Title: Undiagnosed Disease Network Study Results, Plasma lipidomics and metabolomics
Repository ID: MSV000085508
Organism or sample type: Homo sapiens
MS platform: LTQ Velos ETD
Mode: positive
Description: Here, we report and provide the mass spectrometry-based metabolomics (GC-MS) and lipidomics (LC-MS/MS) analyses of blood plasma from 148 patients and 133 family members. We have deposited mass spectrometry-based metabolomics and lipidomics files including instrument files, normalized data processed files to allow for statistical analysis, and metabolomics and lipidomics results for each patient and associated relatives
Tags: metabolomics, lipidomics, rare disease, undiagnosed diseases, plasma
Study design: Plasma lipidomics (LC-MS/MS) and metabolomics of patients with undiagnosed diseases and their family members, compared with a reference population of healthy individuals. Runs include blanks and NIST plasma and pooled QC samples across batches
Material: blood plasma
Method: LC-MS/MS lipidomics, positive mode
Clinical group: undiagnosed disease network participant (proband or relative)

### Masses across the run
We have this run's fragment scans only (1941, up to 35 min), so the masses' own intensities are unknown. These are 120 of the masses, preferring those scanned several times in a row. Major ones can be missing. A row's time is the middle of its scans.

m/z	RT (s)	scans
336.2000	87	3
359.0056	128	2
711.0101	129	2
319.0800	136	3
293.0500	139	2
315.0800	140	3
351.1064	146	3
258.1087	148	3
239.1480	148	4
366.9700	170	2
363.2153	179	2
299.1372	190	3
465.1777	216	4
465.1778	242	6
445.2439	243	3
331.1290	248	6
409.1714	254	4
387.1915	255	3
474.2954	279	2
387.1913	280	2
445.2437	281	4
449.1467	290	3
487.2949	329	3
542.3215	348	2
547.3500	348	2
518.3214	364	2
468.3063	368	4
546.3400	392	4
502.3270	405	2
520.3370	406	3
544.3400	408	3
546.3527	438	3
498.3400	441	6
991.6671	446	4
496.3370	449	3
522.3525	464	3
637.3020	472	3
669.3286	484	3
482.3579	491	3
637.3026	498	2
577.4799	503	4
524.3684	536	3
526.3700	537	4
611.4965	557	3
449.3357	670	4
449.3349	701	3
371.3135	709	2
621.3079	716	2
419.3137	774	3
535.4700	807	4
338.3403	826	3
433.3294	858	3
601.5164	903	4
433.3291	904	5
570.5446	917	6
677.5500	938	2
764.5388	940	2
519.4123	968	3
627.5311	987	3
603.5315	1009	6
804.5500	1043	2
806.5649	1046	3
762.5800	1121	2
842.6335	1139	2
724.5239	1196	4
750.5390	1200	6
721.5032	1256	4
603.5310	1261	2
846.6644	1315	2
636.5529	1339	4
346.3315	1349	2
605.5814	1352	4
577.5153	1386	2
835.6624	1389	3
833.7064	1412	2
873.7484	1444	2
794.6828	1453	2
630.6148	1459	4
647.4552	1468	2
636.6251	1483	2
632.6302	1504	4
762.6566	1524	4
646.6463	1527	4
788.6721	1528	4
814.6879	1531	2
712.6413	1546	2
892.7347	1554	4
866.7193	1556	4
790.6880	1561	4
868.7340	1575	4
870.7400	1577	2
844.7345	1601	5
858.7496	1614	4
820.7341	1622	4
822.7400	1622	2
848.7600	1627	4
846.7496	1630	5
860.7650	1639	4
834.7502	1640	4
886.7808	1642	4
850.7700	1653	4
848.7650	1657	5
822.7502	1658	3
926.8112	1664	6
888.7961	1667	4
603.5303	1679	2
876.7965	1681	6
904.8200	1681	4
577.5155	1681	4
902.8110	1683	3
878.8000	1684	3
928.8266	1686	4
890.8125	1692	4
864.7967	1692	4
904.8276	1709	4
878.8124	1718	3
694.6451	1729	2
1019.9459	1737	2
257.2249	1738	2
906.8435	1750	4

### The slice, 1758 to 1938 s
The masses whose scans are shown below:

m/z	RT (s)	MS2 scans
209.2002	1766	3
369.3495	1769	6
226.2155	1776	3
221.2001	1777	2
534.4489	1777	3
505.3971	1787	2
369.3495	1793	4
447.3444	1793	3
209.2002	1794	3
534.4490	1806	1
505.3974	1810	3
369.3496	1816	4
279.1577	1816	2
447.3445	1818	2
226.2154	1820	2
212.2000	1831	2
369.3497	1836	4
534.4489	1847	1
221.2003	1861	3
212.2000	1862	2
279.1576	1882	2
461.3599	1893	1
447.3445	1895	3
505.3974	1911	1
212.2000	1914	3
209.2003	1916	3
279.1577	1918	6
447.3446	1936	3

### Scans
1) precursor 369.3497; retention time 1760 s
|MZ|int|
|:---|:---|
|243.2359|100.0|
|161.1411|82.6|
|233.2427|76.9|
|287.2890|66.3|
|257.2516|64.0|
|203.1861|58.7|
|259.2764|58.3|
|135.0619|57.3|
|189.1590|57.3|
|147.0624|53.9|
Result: Best ion formula, uncertain: C27H45+. A better scan would help confirm this. Some main peaks are unassigned, so the spectrum may be mixed.

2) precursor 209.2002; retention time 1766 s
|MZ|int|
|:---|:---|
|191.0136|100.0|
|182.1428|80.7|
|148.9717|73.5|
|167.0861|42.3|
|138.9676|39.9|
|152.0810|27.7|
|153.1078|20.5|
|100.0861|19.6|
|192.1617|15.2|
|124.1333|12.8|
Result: Ion formula C13H25N2+; adduct and structure open. A better scan would help confirm this. Some main peaks are unassigned, so the spectrum may be mixed.

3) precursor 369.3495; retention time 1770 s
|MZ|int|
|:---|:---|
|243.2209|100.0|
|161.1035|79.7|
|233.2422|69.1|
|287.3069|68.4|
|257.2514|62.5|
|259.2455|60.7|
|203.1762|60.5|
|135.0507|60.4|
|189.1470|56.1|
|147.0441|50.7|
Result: Best ion formula, uncertain: C27H45+. A better scan would help confirm this. Some main peaks are unassigned, so the spectrum may be mixed.

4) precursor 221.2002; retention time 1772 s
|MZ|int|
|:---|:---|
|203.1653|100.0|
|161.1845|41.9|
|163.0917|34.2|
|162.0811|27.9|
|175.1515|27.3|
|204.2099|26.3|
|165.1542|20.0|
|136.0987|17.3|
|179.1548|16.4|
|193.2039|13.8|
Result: Best ion formula, uncertain: C14H25N2+. Some main peaks are unassigned, so the spectrum may be mixed.

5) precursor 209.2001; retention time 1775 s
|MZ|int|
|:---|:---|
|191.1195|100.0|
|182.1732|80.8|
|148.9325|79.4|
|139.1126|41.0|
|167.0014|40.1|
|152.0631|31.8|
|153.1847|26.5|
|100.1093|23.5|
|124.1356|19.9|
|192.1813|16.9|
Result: Ion formula C13H25N2+; adduct and structure open. A better scan would help confirm this. Some main peaks are unassigned, so the spectrum may be mixed.

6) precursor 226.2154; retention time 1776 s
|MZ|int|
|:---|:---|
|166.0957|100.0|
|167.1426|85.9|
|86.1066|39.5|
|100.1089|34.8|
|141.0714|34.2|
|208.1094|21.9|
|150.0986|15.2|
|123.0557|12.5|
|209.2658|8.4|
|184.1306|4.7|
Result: Mass differences fit C3H9N to 167.1426. Fragments with one fitting formula: 167.1426 C11H19O+.

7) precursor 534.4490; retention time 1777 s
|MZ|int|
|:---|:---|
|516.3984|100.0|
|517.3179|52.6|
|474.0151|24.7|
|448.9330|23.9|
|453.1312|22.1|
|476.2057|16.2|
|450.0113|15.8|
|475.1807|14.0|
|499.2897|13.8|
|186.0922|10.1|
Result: Best ion formula, uncertain: C33H60NO4+. A better scan would help confirm this. Some main peaks are unassigned, so the spectrum may be mixed.

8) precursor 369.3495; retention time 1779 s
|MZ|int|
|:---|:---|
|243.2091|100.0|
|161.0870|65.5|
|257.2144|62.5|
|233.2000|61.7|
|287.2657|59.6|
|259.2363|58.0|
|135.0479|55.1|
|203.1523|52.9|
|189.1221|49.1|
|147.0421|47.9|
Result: Best ion formula, uncertain: C27H45+. Some main peaks are unassigned, so the spectrum may be mixed.

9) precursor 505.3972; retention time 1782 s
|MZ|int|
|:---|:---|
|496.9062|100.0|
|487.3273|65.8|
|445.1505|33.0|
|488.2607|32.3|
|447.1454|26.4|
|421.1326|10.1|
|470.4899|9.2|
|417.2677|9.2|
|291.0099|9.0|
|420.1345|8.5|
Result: Best ion formula, uncertain: C30H53N2O4+. A better scan would help confirm this. Some main peaks are unassigned, so the spectrum may be mixed.

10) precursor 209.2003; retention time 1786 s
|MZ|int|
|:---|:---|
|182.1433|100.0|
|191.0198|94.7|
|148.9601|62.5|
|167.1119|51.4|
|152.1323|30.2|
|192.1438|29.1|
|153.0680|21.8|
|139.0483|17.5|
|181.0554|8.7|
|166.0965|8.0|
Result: Ion formula C13H25N2+; adduct and structure open. A better scan would help confirm this. Some main peaks are unassigned, so the spectrum may be mixed.

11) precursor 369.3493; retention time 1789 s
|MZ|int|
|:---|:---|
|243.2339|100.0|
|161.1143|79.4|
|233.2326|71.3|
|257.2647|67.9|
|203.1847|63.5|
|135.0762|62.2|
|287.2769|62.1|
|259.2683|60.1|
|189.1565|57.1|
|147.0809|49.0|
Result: Ion formula C27H45+; adduct and structure open. A better scan would help confirm this. Some main peaks are unassigned, so the spectrum may be mixed.

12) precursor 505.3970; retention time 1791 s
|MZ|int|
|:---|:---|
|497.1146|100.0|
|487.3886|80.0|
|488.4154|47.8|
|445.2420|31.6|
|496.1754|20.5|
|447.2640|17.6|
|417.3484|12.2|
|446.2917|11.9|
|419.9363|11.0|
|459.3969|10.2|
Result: Best ion formula, uncertain: C30H53N2O4+.

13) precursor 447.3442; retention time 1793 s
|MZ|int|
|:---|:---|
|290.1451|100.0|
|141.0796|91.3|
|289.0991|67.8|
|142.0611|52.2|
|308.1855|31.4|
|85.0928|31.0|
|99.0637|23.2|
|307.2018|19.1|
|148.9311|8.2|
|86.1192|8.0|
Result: Best ion formula, uncertain: C28H47O4+. A better scan would help confirm this. Some main peaks are unassigned, so the spectrum may be mixed.

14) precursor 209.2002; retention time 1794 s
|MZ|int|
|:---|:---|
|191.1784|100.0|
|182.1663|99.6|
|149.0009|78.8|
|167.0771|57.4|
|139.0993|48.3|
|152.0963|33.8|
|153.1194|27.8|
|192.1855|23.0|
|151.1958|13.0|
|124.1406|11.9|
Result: Ion formula C13H25N2+; adduct and structure open. A better scan would help confirm this. Some main peaks are unassigned, so the spectrum may be mixed.

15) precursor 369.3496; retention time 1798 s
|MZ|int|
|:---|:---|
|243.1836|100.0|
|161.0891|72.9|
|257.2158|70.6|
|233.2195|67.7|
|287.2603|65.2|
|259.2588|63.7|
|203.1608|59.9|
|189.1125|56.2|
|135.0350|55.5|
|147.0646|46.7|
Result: Ion formula C27H45+; adduct and structure open. A better scan would help confirm this. Some main peaks are unassigned, so the spectrum may be mixed.

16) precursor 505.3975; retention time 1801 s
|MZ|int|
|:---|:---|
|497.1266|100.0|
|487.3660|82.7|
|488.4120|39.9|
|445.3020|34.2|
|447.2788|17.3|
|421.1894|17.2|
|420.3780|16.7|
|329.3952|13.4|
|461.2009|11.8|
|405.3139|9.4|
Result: Best ion formula, uncertain: C30H53N2O4+. A better scan would help confirm this.

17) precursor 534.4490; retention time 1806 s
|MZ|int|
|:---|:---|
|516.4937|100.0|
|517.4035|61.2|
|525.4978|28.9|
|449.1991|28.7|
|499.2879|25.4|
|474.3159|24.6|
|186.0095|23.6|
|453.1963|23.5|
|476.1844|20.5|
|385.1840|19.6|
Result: Best ion formula, uncertain: C33H60NO4+. A better scan would help confirm this. Some main peaks are unassigned, so the spectrum may be mixed.

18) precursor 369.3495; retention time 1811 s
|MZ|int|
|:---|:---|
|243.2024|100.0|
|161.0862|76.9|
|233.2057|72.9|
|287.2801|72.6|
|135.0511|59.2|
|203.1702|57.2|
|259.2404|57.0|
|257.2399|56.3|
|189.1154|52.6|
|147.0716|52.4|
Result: Best ion formula, uncertain: C27H45+. A better scan would help confirm this. Some main peaks are unassigned, so the spectrum may be mixed.

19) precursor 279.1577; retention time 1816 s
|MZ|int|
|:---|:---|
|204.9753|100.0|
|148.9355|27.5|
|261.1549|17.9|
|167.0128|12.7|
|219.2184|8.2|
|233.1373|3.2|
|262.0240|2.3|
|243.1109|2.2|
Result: Ion formula C16H23O4+; adduct and structure open. A better scan would help confirm this. Some main peaks are unassigned, so the spectrum may be mixed.

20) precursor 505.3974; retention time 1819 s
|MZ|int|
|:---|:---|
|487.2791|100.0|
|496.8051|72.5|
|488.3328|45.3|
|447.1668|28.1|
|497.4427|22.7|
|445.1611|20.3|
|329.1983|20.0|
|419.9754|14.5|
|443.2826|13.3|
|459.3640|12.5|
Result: Best ion formula, uncertain: C30H53N2O4+. A better scan would help confirm this. Some main peaks are unassigned, so the spectrum may be mixed.

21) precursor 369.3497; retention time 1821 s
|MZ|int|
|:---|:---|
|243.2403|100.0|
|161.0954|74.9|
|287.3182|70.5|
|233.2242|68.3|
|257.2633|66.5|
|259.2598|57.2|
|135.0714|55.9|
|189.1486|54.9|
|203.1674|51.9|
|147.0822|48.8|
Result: Ion formula C27H45+; adduct and structure open. A better scan would help confirm this. Some main peaks are unassigned, so the spectrum may be mixed.

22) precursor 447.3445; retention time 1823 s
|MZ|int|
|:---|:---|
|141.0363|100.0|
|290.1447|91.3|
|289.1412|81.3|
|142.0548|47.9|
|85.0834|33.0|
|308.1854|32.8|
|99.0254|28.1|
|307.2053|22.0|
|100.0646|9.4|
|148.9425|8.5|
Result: Best ion formula, uncertain: C28H47O4+. A better scan would help confirm this. Some main peaks are unassigned, so the spectrum may be mixed.

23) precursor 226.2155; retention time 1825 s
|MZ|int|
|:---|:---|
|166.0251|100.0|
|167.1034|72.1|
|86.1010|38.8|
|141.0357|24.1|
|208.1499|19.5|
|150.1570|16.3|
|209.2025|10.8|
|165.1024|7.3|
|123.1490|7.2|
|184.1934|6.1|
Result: Best ion formula, uncertain: C14H28NO+. This spectrum alone may not be enough to confirm it. Some main peaks are unassigned, so the spectrum may be mixed.

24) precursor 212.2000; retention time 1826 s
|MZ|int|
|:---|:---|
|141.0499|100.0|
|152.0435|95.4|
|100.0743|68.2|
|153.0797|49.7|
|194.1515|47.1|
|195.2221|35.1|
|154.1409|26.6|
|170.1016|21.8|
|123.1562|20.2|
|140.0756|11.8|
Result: Best ion formula, uncertain: C13H26NO+. A better scan would help confirm this. Some main peaks are unassigned, so the spectrum may be mixed.

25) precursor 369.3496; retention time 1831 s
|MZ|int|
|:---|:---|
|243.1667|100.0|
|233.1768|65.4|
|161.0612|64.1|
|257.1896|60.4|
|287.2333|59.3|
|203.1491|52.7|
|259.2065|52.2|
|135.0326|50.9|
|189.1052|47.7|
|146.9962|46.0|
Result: Best ion formula, uncertain: C27H45+. A better scan would help confirm this. Some main peaks are unassigned, so the spectrum may be mixed.

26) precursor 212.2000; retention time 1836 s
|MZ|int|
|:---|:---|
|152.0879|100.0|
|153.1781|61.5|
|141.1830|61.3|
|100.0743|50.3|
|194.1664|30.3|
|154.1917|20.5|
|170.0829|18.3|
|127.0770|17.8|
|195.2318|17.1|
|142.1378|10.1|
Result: Best ion formula, uncertain: C13H26NO+. A better scan would help confirm this. Some main peaks are unassigned, so the spectrum may be mixed.

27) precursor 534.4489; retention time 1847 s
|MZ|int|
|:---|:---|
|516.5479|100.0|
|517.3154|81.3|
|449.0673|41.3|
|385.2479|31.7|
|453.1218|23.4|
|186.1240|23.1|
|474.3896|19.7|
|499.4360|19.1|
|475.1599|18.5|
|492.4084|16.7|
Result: Best ion formula, uncertain: C33H60NO4+. A better scan would help confirm this. Some main peaks are unassigned, so the spectrum may be mixed.

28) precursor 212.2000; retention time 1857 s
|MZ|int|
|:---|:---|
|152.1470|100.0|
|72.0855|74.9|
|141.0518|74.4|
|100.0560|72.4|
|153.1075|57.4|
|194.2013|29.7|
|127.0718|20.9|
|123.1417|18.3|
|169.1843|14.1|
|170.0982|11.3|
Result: Best ion formula, uncertain: C13H26NO+. A better scan would help confirm this. Some main peaks are unassigned, so the spectrum may be mixed.

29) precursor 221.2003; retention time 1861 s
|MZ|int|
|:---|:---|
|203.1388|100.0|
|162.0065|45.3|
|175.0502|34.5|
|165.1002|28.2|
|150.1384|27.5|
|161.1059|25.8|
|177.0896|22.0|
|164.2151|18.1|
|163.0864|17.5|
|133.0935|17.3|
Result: No confident match or formula.

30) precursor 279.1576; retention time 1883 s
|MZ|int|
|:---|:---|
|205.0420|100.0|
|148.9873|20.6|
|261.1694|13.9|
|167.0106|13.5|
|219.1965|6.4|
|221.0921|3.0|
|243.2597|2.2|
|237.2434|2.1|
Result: Ion formula C16H23O4+; adduct and structure open. A better scan would help confirm this. Some main peaks are unassigned, so the spectrum may be mixed.

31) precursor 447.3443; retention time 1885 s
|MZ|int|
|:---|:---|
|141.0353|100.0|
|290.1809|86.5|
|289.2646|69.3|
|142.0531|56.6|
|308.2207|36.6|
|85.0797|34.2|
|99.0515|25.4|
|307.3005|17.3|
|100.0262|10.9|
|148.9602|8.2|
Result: Best ion formula, uncertain: C28H47O4+. A better scan would help confirm this. Some main peaks are unassigned, so the spectrum may be mixed.

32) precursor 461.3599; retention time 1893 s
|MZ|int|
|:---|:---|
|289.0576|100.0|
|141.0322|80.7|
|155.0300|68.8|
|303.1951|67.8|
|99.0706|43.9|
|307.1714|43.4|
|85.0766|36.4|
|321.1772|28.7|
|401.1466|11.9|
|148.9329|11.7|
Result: Best ion formula, uncertain: C29H49O4+. Some main peaks are unassigned, so the spectrum may be mixed.

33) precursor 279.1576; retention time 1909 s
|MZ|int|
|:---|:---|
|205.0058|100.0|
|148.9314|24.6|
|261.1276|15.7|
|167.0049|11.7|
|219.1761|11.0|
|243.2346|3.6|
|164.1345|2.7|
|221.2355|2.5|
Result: Ion formula C16H23O4+; adduct and structure open. A better scan would help confirm this. Some main peaks are unassigned, so the spectrum may be mixed.

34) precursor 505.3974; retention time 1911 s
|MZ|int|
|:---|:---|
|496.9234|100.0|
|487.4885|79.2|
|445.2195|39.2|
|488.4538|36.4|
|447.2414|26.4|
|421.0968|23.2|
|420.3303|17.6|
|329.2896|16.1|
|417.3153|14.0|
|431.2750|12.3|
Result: Best ion formula, uncertain: C30H53N2O4+. A better scan would help confirm this. Some main peaks are unassigned, so the spectrum may be mixed.

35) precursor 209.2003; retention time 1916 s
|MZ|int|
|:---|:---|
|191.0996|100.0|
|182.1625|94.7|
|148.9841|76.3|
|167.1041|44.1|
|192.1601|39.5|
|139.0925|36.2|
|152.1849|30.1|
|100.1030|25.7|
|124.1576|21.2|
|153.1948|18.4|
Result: Not annotated.

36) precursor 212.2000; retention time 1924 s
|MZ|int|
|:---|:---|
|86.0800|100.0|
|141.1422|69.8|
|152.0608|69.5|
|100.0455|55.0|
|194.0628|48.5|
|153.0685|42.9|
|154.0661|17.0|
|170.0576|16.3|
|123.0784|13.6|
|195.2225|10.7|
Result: Best ion formula, uncertain: C13H26NO+. A better scan would help confirm this. Some main peaks are unassigned, so the spectrum may be mixed.

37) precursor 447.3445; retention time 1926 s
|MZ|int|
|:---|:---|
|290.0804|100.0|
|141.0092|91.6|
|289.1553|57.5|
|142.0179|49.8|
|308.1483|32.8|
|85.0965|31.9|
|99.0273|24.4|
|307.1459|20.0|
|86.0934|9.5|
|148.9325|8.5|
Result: Best ion formula, uncertain: C28H47O4+. A better scan would help confirm this. Some main peaks are unassigned, so the spectrum may be mixed.

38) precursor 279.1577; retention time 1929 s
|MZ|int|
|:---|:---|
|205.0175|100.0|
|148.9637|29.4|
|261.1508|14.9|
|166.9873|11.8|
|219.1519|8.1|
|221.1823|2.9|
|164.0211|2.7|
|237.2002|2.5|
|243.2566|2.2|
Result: Ion formula C16H23O4+; adduct and structure open. A better scan would help confirm this. Some main peaks are unassigned, so the spectrum may be mixed.

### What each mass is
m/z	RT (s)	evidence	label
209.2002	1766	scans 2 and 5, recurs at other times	probably C13H25N2+ (the spectrum may be mixed) (perhaps background, or a peak's tail)
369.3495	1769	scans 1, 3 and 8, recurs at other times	tentatively C27H45+ (the spectrum may be mixed) (perhaps background, or a peak's tail)
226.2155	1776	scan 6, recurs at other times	not assigned (perhaps background, or a peak's tail)
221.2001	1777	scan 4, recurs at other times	tentatively C14H25N2+ (the spectrum may be mixed) (perhaps background, or a peak's tail)
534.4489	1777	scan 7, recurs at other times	tentatively C33H60NO4+ (the spectrum may be mixed) (perhaps background, or a peak's tail)
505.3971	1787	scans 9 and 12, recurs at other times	tentatively C30H53N2O4+ (the spectrum may be mixed) (perhaps background, or a peak's tail)
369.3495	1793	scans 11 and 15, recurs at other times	probably C27H45+ (the spectrum may be mixed) (perhaps background, or a peak's tail)
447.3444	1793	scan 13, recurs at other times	tentatively C28H47O4+ (the spectrum may be mixed) (perhaps background, or a peak's tail)
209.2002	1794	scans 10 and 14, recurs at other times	probably C13H25N2+ (the spectrum may be mixed) (perhaps background, or a peak's tail)
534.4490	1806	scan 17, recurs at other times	tentatively C33H60NO4+ (the spectrum may be mixed) (perhaps background, or a peak's tail)
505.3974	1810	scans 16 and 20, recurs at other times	tentatively C30H53N2O4+ (perhaps background, or a peak's tail)
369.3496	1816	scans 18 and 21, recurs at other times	tentatively C27H45+ (the spectrum may be mixed) (perhaps background, or a peak's tail)
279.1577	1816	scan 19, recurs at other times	probably C16H23O4+ (the spectrum may be mixed) (perhaps background, or a peak's tail)
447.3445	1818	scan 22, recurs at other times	tentatively C28H47O4+ (the spectrum may be mixed) (perhaps background, or a peak's tail)
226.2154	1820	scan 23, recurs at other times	tentatively C14H28NO+ (the spectrum may be mixed) (perhaps background, or a peak's tail)
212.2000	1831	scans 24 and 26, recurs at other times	tentatively C13H26NO+ (the spectrum may be mixed) (perhaps background, or a peak's tail)
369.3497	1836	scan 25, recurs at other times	tentatively C27H45+ (the spectrum may be mixed) (perhaps background, or a peak's tail)
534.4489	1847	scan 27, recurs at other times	tentatively C33H60NO4+ (the spectrum may be mixed) (perhaps background, or a peak's tail)
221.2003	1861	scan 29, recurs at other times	not assigned (perhaps background, or a peak's tail)
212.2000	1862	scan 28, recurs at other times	tentatively C13H26NO+ (the spectrum may be mixed) (perhaps background, or a peak's tail)
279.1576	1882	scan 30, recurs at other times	probably C16H23O4+ (the spectrum may be mixed) (perhaps background, or a peak's tail)
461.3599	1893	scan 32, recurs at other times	tentatively C29H49O4+ (the spectrum may be mixed) (perhaps background, or a peak's tail)
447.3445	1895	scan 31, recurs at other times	tentatively C28H47O4+ (the spectrum may be mixed) (perhaps background, or a peak's tail)
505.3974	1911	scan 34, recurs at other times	tentatively C30H53N2O4+ (the spectrum may be mixed) (perhaps background, or a peak's tail)
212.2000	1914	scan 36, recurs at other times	tentatively C13H26NO+ (the spectrum may be mixed) (perhaps background, or a peak's tail)
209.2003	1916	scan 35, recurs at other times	not assigned (perhaps background, or a peak's tail)
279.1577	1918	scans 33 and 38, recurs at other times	probably C16H23O4+ (the spectrum may be mixed) (perhaps background, or a peak's tail)
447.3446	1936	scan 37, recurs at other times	tentatively C28H47O4+ (the spectrum may be mixed) (perhaps background, or a peak's tail)